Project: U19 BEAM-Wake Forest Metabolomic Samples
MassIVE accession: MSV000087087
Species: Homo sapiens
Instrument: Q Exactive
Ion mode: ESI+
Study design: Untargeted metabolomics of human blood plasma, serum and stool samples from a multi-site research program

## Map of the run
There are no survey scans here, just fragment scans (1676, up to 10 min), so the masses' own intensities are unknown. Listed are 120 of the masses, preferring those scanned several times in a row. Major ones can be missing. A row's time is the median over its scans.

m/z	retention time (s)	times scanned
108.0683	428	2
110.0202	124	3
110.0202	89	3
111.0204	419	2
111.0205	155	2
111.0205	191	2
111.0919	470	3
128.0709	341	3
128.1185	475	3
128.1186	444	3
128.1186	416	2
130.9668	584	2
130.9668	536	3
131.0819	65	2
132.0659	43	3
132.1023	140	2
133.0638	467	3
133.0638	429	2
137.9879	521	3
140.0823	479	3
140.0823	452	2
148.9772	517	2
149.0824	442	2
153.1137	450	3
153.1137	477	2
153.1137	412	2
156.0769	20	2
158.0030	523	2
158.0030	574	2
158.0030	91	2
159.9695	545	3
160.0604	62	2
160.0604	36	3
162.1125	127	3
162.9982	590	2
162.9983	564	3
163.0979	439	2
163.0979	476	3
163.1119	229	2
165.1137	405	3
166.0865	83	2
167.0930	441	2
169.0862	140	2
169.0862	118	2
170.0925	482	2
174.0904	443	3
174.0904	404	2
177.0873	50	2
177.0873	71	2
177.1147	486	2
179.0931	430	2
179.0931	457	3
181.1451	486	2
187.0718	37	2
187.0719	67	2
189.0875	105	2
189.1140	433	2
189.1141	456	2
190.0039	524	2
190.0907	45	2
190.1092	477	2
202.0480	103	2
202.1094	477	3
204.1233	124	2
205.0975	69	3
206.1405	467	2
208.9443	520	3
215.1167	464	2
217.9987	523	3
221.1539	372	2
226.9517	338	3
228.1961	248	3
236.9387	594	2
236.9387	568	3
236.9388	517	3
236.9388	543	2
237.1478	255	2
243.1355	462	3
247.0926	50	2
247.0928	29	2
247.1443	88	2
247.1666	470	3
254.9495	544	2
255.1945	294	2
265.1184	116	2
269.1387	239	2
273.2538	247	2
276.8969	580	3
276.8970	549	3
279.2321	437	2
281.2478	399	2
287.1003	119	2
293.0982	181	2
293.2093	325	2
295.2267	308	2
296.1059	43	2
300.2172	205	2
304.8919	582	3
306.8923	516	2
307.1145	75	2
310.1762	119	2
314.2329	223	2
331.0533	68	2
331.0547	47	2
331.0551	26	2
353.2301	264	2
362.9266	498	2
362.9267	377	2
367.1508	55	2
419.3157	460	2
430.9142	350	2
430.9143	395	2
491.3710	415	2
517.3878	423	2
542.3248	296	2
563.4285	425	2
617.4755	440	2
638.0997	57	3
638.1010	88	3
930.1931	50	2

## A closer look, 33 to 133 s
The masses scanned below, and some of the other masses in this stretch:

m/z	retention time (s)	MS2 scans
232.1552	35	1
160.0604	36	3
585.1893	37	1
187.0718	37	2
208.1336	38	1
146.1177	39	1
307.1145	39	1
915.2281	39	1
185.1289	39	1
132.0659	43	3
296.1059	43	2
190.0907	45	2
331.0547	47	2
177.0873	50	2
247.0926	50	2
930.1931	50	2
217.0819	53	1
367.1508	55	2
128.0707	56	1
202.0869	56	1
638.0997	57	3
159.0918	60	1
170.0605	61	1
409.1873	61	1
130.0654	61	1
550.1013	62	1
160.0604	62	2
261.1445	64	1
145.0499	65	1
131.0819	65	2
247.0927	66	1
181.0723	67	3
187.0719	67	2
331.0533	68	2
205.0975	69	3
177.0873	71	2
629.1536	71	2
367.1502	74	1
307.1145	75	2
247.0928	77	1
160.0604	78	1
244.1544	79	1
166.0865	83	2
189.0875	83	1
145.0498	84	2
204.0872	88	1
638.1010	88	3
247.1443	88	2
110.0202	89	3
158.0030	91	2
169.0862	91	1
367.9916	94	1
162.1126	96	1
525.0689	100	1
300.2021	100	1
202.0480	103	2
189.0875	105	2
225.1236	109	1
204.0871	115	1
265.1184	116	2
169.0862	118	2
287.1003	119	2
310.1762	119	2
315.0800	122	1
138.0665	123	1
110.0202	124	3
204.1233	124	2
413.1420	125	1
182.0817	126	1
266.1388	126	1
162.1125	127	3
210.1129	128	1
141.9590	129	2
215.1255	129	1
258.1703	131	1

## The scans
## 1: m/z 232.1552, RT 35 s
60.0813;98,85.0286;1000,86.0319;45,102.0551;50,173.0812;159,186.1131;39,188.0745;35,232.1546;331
Lipid CAR 4:0 (C11H21NO4, [M+H]+), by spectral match. The spectrum gives chain length, not branching or attachment site.
Peak assignments: 60.0813: C3H10N+; 85.0286: C4H5O2+; 173.0812: C8H13O4+ (C3H9N lost); 232.1546: C11H22NO4+ (precursor)

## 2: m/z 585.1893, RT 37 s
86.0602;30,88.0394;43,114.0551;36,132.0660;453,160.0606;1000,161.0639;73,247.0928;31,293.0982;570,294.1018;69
Composition C20H33N4O16+; not identified further. Estimated probability 0.99. Class: Carboxylic acids and derivatives.
Peak assignments: 88.0394: C3H6NO2+; 132.0660: C5H10NO3+; 160.0606: C6H10NO4+; 293.0982: C10H17N2O8+

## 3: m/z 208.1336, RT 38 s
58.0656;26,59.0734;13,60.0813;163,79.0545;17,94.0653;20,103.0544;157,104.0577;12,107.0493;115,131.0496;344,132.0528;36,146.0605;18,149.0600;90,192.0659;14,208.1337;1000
Composition C12H18NO2+; not identified further. Estimated probability 1.00.
Peak assignments: 58.0656: C3H8N+; 60.0813: C3H10N+; 79.0545: C6H7+; 94.0653: C6H8N+; 103.0544: C8H7+; 107.0493: C7H7O+; 131.0496: C9H7O+; 146.0605: C9H8NO+; 149.0600: C9H9O2+ (C3H9N lost); 208.1337: C12H18NO2+ (precursor)

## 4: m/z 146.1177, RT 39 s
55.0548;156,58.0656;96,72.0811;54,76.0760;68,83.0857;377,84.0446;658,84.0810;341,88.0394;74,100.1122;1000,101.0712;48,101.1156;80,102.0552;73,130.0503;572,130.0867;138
Composition C7H16NO2+; not identified further. Estimated probability 1.00. Class: Carboxylic acids and derivatives.
Peak assignments: 55.0548: C4H7+ (C3H9NO2 lost); 58.0656: C3H8N+ (C4H8O2 lost); 72.0811: C4H10N+ (C3H6O2 lost); 76.0760: C3H10NO+ (C4H6O lost); 83.0857: C6H11+ (CH5NO2 lost); 84.0446: C4H6NO+; 84.0810: C5H10N+ (C2H6O2 lost); 88.0394: C3H6NO2+ (C4H10 lost); 100.1122: C6H14N+ (CH2O2 lost); 102.0552: C4H8NO2+ (C3H8 lost); 130.0867: C6H12NO2+ (CH4 lost)

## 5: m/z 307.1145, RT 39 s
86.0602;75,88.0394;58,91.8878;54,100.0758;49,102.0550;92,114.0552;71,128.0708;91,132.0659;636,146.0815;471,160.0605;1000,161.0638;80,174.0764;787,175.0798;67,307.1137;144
C11H19N2O8+; most likely C11H18N2O8 as [M+H]+. No structure assigned. Estimated probability 0.98. Class: Carboxylic acids and derivatives.
Peak assignments: 86.0602: C4H8NO+; 88.0394: C3H6NO2+; 100.0758: C5H10NO+; 102.0550: C4H8NO2+; 114.0552: C5H8NO2+; 128.0708: C6H10NO2+; 132.0659: C5H10NO3+; 146.0815: C6H12NO3+; 160.0605: C6H10NO4+; 174.0764: C7H12NO4+; 307.1137: C11H19N2O8+ (precursor)
Chance of each structure for C11H18N2O8 [M+H]+: CC(C(=O)O)N(CCN(CC(=O)O)CC(=O)O)CC(=O)O: 0.14; COC(=O)CN(CCN(CC(=O)O)CC(=O)O)CC(=O)O (in silico): 0.04; CC(CN(CC(=O)O)CC(=O)O)N(CC(=O)O)CC(=O)O: 0.03; not listed: 0.79

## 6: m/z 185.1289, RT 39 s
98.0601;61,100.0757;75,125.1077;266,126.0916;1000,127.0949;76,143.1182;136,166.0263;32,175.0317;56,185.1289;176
Composition C9H17N2O2+; not identified further. Estimated probability 1.00.
Peak assignments: 98.0601: C5H8NO+ (C4H9NO lost); 100.0757: C5H10NO+ (C4H7NO lost); 125.1077: C7H13N2+ (C2H4O2 lost); 126.0916: C7H12NO+ (C2H5NO lost); 143.1182: C7H15N2O+ (C2H2O lost); 185.1289: C9H17N2O2+ (precursor)

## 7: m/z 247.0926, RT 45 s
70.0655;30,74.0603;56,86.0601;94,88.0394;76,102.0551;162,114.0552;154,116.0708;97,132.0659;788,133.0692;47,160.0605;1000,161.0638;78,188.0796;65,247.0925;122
Composition C9H15N2O6+; not identified further. Estimated probability 1.00. Class: Carboxylic acids and derivatives.
Peak assignments: 74.0603: C3H8NO+; 86.0601: C4H8NO+; 88.0394: C3H6NO2+; 102.0551: C4H8NO2+; 114.0552: C5H8NO2+; 116.0708: C5H10NO2+; 132.0659: C5H10NO3+; 160.0605: C6H10NO4+ (C3H5NO2 lost); 247.0925: C9H15N2O6+ (precursor)
Chance of each structure: O=C(O)CN(CO)CCN(CC(=O)O)CC(=O)O as [M+H-H2O]+: 0.17; C=[N+](CCN(CC(=O)O)CC(=O)O)CC(=O)O as [M]+: 0.06; not listed: 0.77

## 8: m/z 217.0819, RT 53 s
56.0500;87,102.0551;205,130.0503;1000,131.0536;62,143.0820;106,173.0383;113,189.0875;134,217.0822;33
Composition C8H13N2O5+; not identified further. Estimated probability 0.98. Class: Carboxylic acids and derivatives.
Peak assignments: 56.0500: C3H6N+; 102.0551: C4H8NO2+; 130.0503: C5H8NO3+ (C3H5NO2 lost); 143.0820: C6H11N2O2+ (C2H2O3 lost); 189.0875: C7H13N2O4+ (CO lost); 217.0822: C8H13N2O5+ (precursor)

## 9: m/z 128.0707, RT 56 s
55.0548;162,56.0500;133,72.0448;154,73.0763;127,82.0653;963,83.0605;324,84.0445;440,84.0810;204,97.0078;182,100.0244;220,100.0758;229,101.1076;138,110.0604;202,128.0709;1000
Composition C6H10NO2+; not identified further. Estimated probability 1.00.
Peak assignments: 55.0548: C4H7+ (C2H3NO2 lost); 56.0500: C3H6N+ (C3H4O2 lost); 72.0448: C3H6NO+ (C3H4O lost); 82.0653: C5H8N+ (CH2O2 lost); 84.0445: C4H6NO+ (C2H4O lost); 84.0810: C5H10N+ (CO2 lost); 100.0758: C5H10NO+ (CO lost); 110.0604: C6H8NO+ (H2O lost); 128.0709: C6H10NO2+ (precursor)

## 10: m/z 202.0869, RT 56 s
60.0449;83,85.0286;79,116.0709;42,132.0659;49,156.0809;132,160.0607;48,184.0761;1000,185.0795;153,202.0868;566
Ion C12H12NO2+; neutral C12H11NO2, RDBE 8; structure open.
Peak assignments: 60.0449: C2H6NO+; 85.0286: C4H5O2+; 156.0809: C11H10N+ (CH2O2 lost); 184.0761: C12H10NO+ (H2O lost); 202.0868: C12H12NO2+ (precursor)

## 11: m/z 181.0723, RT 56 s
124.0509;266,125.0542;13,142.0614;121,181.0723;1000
C7H9N4O2+; most likely C7H8N4O2 as [M+H]+. No structure assigned. Estimated probability 0.98.
Peak assignments: 124.0509: C5H6N3O+ (C2H3NO lost); 142.0614: C5H8N3O2+ (C2HN lost); 181.0723: C7H9N4O2+ (precursor)
Chance of each structure for C7H8N4O2 [M+H]+: Theophylline, Cn1c(=O)c2[nH]cnc2n(C)c1=O: 0.44; Paraxanthine, Cn1c(O)nc2ncn(C)c2c1=O: 0.11; Cn1c2ncnc-2c(O)n(C)c1=O: 0.08; not listed: 0.37

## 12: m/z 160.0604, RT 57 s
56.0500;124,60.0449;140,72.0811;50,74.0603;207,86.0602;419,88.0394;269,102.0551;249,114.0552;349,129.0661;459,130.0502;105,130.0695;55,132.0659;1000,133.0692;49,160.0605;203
Composition C6H10NO4+; not identified further. Possibly formed in the source. Estimated probability 0.98.
Peak assignments: 56.0500: C3H6N+; 60.0449: C2H6NO+; 72.0811: C4H10N+ (C2O4 lost); 74.0603: C3H8NO+ (C3H2O3 lost); 86.0602: C4H8NO+ (C2H2O3 lost); 88.0394: C3H6NO2+ (C3H4O2 lost); 102.0551: C4H8NO2+ (C2H2O2 lost); 114.0552: C5H8NO2+ (CH2O2 lost); 130.0502: C5H8NO3+ (CH2O lost); 132.0659: C5H10NO3+ (CO lost); 160.0605: C6H10NO4+ (precursor)

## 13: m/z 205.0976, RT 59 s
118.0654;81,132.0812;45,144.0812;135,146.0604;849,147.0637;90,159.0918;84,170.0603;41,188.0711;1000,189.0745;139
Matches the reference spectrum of Tryptophan. Formula C11H12N2O2, ion [M+H]+, structure NC(Cc1c[nH]c2ccccc12)C(=O)O. Ambiguous: O=C(O)CNCc1c[nH]c2ccccc12 fits too.
Peak assignments: 118.0654: C8H8N+ (C3H5NO2 lost); 132.0812: C9H10N+ (C2H3NO2 lost); 144.0812: C10H10N+ (CH3NO2 lost); 146.0604: C9H8NO+ (C2H5NO lost); 159.0918: C10H11N2+ (CH2O2 lost); 170.0603: C11H8NO+ (H2O + NH3 lost); 188.0711: C11H10NO2+ (NH3 lost)

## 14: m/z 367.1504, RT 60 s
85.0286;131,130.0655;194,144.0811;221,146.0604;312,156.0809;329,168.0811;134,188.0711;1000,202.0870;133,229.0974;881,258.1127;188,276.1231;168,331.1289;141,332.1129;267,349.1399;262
Formula C17H22N2O7, ion [M+H]+. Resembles 1-beta-D-Glucopyranosyl-L-tryptophan (n1(C2OC(CO)C(O)C(O)C2O)cc(CC(N)C(=O)O)c2ccccc21) but not peak for peak; possibly an isomer.
Peak assignments: 85.0286: C4H5O2+; 130.0655: C9H8N+; 144.0811: C10H10N+; 146.0604: C9H8NO+; 156.0809: C11H10N+; 168.0811: C12H10N+; 188.0711: C11H10NO2+; 202.0870: C12H12NO2+; 229.0974: C13H13N2O2+; 258.1127: C15H16NO3+; 276.1231: C15H18NO4+ (C2H5NO3 lost); 332.1129: C17H18NO6+ (H2O + NH3 lost)

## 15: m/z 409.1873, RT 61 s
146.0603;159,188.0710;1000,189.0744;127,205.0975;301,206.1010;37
Composition C22H25N4O4+; not identified further. Estimated probability 0.99. Class: Indoles and derivatives.
Peak assignments: 146.0603: C9H8NO+; 188.0710: C11H10NO2+; 205.0975: C11H13N2O2+

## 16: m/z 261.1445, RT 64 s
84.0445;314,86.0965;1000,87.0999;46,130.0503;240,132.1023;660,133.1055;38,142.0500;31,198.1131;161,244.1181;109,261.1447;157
[M+H]+, C11H20N2O5, C(C(C)C)C(N=C(O)CCC(N)C(=O)O)C(=O)O, gamma-Glutamylleucine [level 2] Isomers are not excluded.
Peak assignments: 84.0445: C4H6NO+; 86.0965: C5H12N+; 130.0503: C5H8NO3+; 132.1023: C6H14NO2+; 142.0500: C6H8NO3+; 198.1131: C10H16NO3+ (CH5NO2 lost); 244.1181: C11H18NO5+ (NH3 lost); 261.1447: C11H21N2O5+ (precursor)

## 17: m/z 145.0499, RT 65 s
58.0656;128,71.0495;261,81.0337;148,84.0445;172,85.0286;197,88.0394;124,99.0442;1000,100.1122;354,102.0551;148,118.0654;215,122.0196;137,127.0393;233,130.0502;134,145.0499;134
Composition C6H9O4+; not identified further. Estimated probability 1.00.
Peak assignments: 71.0495: C4H7O+ (C2H2O3 lost); 81.0337: C5H5O+ (CH2O2 + H2O lost); 85.0286: C4H5O2+ (C2H4O2 lost); 99.0442: C5H7O2+ (CH2O2 lost); 127.0393: C6H7O3+ (H2O lost); 145.0499: C6H9O4+ (precursor)

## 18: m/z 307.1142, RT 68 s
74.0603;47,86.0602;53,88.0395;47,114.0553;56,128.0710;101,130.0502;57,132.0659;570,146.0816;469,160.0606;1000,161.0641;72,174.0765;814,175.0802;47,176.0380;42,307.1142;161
C11H19N2O8+; most likely C11H18N2O8 as [M+H]+. No structure assigned. Estimated probability 0.99. Class: Carboxylic acids and derivatives.
Peak assignments: 74.0603: C3H8NO+; 86.0602: C4H8NO+; 88.0395: C3H6NO2+; 114.0553: C5H8NO2+; 128.0710: C6H10NO2+; 130.0502: C5H8NO3+; 132.0659: C5H10NO3+; 146.0816: C6H12NO3+; 160.0606: C6H10NO4+; 174.0765: C7H12NO4+; 307.1142: C11H19N2O8+ (precursor)
Chance of each structure for C11H18N2O8 [M+H]+: CC(C(=O)O)N(CCN(CC(=O)O)CC(=O)O)CC(=O)O: 0.14; COC(=O)CN(CCN(CC(=O)O)CC(=O)O)CC(=O)O (in silico): 0.04; CC(CN(CC(=O)O)CC(=O)O)N(CC(=O)O)CC(=O)O: 0.03; not listed: 0.79

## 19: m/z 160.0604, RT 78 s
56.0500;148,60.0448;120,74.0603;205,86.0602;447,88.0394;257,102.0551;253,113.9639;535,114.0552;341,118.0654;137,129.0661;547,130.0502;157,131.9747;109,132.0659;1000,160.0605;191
Composition C6H10NO4+; not identified further. Possibly formed in the source. Estimated probability 0.98.
Peak assignments: 56.0500: C3H6N+; 60.0448: C2H6NO+; 74.0603: C3H8NO+ (C3H2O3 lost); 86.0602: C4H8NO+ (C2H2O3 lost); 88.0394: C3H6NO2+ (C3H4O2 lost); 102.0551: C4H8NO2+ (C2H2O2 lost); 114.0552: C5H8NO2+ (CH2O2 lost); 130.0502: C5H8NO3+ (CH2O lost); 132.0659: C5H10NO3+ (CO lost); 160.0605: C6H10NO4+ (precursor)

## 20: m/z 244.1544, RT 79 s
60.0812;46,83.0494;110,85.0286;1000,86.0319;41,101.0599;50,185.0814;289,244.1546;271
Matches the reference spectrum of CAR 5:1: C12H22NO4, ion [M]+. The chain is known only by its carbons and double bonds. Compound class: acylcarnitine.
Peak assignments: 60.0812: C3H10N+; 83.0494: C5H7O+; 85.0286: C4H5O2+; 101.0599: C5H9O2+; 185.0814: C9H13O4+ (C3H9N lost); 244.1546: C12H22NO4+ (precursor)

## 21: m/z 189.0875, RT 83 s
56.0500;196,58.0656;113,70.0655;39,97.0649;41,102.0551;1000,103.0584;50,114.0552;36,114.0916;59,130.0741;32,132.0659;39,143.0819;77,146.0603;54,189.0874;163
Composition C7H13N2O4+; not identified further. Estimated probability 1.00. Class: Carboxylic acids and derivatives. Possibly formed in the source.
Peak assignments: 56.0500: C3H6N+; 58.0656: C3H8N+; 97.0649: C6H9O+ (CH4N2O3 lost); 102.0551: C4H8NO2+ (C3H5NO2 lost); 114.0916: C6H12NO+ (CHNO3 lost); 143.0819: C6H11N2O2+ (CH2O2 lost); 189.0874: C7H13N2O4+ (precursor)

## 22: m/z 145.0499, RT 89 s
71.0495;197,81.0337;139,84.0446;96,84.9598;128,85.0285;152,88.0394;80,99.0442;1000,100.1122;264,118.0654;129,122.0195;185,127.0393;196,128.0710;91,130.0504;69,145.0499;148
Composition C6H9O4+; not identified further. Estimated probability 1.00.
Peak assignments: 71.0495: C4H7O+ (C2H2O3 lost); 81.0337: C5H5O+ (CH2O2 + H2O lost); 85.0285: C4H5O2+ (C2H4O2 lost); 99.0442: C5H7O2+ (CH2O2 lost); 127.0393: C6H7O3+ (H2O lost); 145.0499: C6H9O4+ (precursor)

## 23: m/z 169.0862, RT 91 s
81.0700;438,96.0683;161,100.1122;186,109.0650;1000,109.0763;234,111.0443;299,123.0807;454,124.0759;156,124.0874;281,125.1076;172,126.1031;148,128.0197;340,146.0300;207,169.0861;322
C9H13O3+; most likely C9H12O3 as [M+H]+. No structure assigned. Estimated probability 0.90.
Peak assignments: 81.0700: C6H9+ (C3H4O3 lost); 109.0650: C7H9O+ (C2H4O2 lost); 111.0443: C6H7O2+ (C3H6O lost); 123.0807: C8H11O+ (CH2O2 lost); 169.0861: C9H13O3+ (precursor)
Chance of each structure for C9H12O3 [M+H]+: 3,5-dimethyl-5-(2-oxopropyl)furan-2-one, CC(=O)CC1(C)C=C(C)C(=O)O1: 0.10; 3-methyl-2-(3-oxobutyl)-2H-furan-5-one, CC(=O)CCC1OC(=O)C=C1C: 0.09; CC(=O)CCC1=C(C)COC1=O (in silico): 0.06; not listed: 0.75

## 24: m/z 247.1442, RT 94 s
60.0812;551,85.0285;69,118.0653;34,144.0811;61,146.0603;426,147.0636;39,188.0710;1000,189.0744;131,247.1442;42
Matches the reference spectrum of Hypaphorine. Formula C14H18N2O2, ion [M+H]+, structure C[N+](C)(C)C(Cc1c[nH]c2ccccc12)C(=O)[O-]. Stereochemistry is not determined. Class: Carboxylic acids and derivatives.
Peak assignments: 60.0812: C3H10N+ protonated trimethylamine; 118.0653: C8H8N+; 144.0811: C10H10N+; 146.0603: C9H8NO+; 188.0710: C11H10NO2+ (C3H9N lost); 247.1442: C14H19N2O2+ (precursor)

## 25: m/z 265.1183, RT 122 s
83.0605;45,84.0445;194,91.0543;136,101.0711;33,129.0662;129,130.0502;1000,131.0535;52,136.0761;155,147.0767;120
[M+H]+ of Phenylacetylglutamine (C13H16N2O4); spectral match. N=C(O)CCC(N=C(O)Cc1ccccc1)C(=O)O Isomers are not excluded. Compound class: Organic acids and derivatives > Carboxylic acids and derivatives.
Peak assignments: 83.0605: C4H7N2+; 84.0445: C4H6NO+; 91.0543: C7H7+ benzyl/tropylium; 101.0711: C4H9N2O+; 129.0662: C5H9N2O2+; 130.0502: C5H8NO3+; 136.0761: C8H10NO+; 147.0767: C5H11N2O3+

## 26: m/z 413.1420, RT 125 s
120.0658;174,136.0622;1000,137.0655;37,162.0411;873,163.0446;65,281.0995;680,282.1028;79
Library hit: N6-Threonylcarbamoyladenosine; C15H20N6O8; [M+H]+; CC(O)C(NC(=O)Nc1ncnc2c1ncn2C1OC(CO)C(O)C1O)C(=O)O. Compound class: Purine nucleosides.
Peak assignments: 120.0658: C4H10NO3+; 136.0622: C5H6N5+ protonated adenine; 162.0411: C6H4N5O+; 281.0995: C10H13N6O4+

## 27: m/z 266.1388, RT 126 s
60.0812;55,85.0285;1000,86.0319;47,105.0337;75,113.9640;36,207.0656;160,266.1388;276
Putatively Benzoyl-carnitine (C14H20NO4, [M]+): C(CC(=O)O)(C[N+](C)(C)C)OC(=O)c1ccccc1. Compound class: Benzenoids > Benzene and substituted derivatives.
Peak assignments: 60.0812: C3H10N+ protonated trimethylamine; 85.0285: C4H5O2+ acylcarnitine marker; 105.0337: C7H5O+ benzoyl; 207.0656: C11H11O4+ (C3H9N lost); 266.1388: C14H20NO4+ (precursor)

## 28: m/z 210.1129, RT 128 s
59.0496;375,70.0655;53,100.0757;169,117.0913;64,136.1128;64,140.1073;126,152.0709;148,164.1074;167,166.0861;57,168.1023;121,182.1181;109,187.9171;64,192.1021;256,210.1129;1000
Composition C11H16NO3+; not identified further. Estimated probability 0.99.
Peak assignments: 59.0496: C3H7O+; 70.0655: C4H8N+; 100.0757: C5H10NO+; 117.0913: C6H13O2+ (C5H3NO lost); 136.1128: C9H14N+ (C2H2O3 lost); 140.1073: C8H14NO+ (C3H2O2 lost); 152.0709: C8H10NO2+ (C3H6O lost); 164.1074: C10H14NO+ (CH2O2 lost); 166.0861: C9H12NO2+ (C2H4O lost); 168.1023: C9H14NO2+ (C2H2O lost); 182.1181: C10H16NO2+ (CO lost); 192.1021: C11H14NO2+ (H2O lost); 210.1129: C11H16NO3+ (precursor)

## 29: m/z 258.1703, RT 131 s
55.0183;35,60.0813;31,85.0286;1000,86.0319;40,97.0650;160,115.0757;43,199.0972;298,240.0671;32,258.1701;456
Lipid: CAR 6:1 (C13H23NO4, [M+H]+). The chain is known only by its carbons and double bonds.
Peak assignments: 85.0286: C4H5O2+; 97.0650: C6H9O+; 115.0757: C6H11O2+; 199.0972: C10H15O4+ (C3H9N lost); 258.1701: C13H24NO4+ (precursor)

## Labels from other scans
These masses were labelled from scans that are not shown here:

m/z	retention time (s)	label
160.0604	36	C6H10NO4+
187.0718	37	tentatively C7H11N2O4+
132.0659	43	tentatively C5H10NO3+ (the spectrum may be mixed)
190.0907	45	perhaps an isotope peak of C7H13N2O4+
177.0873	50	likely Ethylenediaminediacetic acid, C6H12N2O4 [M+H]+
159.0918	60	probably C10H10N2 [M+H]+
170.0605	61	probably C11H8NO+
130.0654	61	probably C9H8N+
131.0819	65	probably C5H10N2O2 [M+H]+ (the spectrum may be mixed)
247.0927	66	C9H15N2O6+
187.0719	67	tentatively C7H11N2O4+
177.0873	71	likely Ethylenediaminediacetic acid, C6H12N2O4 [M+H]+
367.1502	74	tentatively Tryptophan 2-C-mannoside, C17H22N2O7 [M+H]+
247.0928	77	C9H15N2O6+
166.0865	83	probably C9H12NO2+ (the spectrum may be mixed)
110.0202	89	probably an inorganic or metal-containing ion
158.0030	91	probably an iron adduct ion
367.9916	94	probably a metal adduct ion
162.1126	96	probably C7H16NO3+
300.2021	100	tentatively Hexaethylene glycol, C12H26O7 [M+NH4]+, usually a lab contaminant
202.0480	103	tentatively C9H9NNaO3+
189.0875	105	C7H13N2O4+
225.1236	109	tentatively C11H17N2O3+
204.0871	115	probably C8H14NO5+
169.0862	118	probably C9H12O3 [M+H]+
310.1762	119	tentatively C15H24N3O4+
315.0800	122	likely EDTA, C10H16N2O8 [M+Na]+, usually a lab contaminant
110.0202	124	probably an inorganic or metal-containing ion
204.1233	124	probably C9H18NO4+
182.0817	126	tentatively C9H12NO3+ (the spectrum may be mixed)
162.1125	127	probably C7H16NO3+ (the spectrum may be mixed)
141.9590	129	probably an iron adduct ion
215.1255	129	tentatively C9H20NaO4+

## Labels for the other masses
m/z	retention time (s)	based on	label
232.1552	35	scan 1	putatively CAR 4:0, C11H21NO4 [M+H]+
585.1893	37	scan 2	C20H33N4O16+
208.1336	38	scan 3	C12H18NO2+
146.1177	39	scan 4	C7H16NO2+
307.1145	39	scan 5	probably C11H18N2O8 [M+H]+
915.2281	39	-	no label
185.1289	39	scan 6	C9H17N2O2+
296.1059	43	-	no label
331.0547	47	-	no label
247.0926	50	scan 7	C9H15N2O6+
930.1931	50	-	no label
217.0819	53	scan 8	C8H13N2O5+
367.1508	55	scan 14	tentatively 1-beta-D-Glucopyranosyl-L-tryptophan or an isomer, C17H22N2O7 [M+H]+
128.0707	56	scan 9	C6H10NO2+
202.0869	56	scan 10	C12H12NO2+
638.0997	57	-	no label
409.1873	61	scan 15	C22H25N4O4+
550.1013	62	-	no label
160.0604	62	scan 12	C6H10NO4+
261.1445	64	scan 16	putatively gamma-Glutamylleucine or an isomer, C11H20N2O5 [M+H]+
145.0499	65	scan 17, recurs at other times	C6H9O4+ (perhaps background, or a peak's tail)
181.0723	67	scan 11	probably C7H8N4O2 [M+H]+
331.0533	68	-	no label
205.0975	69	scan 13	putatively Tryptophan or an isomer, C11H12N2O2 [M+H]+
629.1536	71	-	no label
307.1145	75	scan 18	probably C11H18N2O8 [M+H]+
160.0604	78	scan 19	C6H10NO4+
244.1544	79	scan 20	putatively CAR 5:1, C12H22NO4 [M]+
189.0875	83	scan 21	C7H13N2O4+
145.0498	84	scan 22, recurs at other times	C6H9O4+ (perhaps background, or a peak's tail)
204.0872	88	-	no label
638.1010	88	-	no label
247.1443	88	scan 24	putatively Hypaphorine, C14H18N2O2 [M+H]+
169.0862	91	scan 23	probably C9H12O3 [M+H]+
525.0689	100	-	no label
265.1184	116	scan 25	putatively Phenylacetylglutamine, C13H16N2O4 [M+H]+
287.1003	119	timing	probably [M+Na]+ of the molecule that gives 265.1184 (putatively Phenylacetylglutamine)
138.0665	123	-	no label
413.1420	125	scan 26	putatively N6-Threonylcarbamoyladenosine, C15H20N6O8 [M+H]+
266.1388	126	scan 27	putatively Benzoyl-carnitine, C14H20NO4 [M]+
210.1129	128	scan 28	C11H16NO3+
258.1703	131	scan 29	CAR 6:1, C13H23NO4 [M+H]+

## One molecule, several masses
- At 116 s, 2 masses probably come from one molecule, putatively Phenylacetylglutamine (C13H16N2O4): 265.1184 [M+H]+ and 287.1003 [M+Na]+.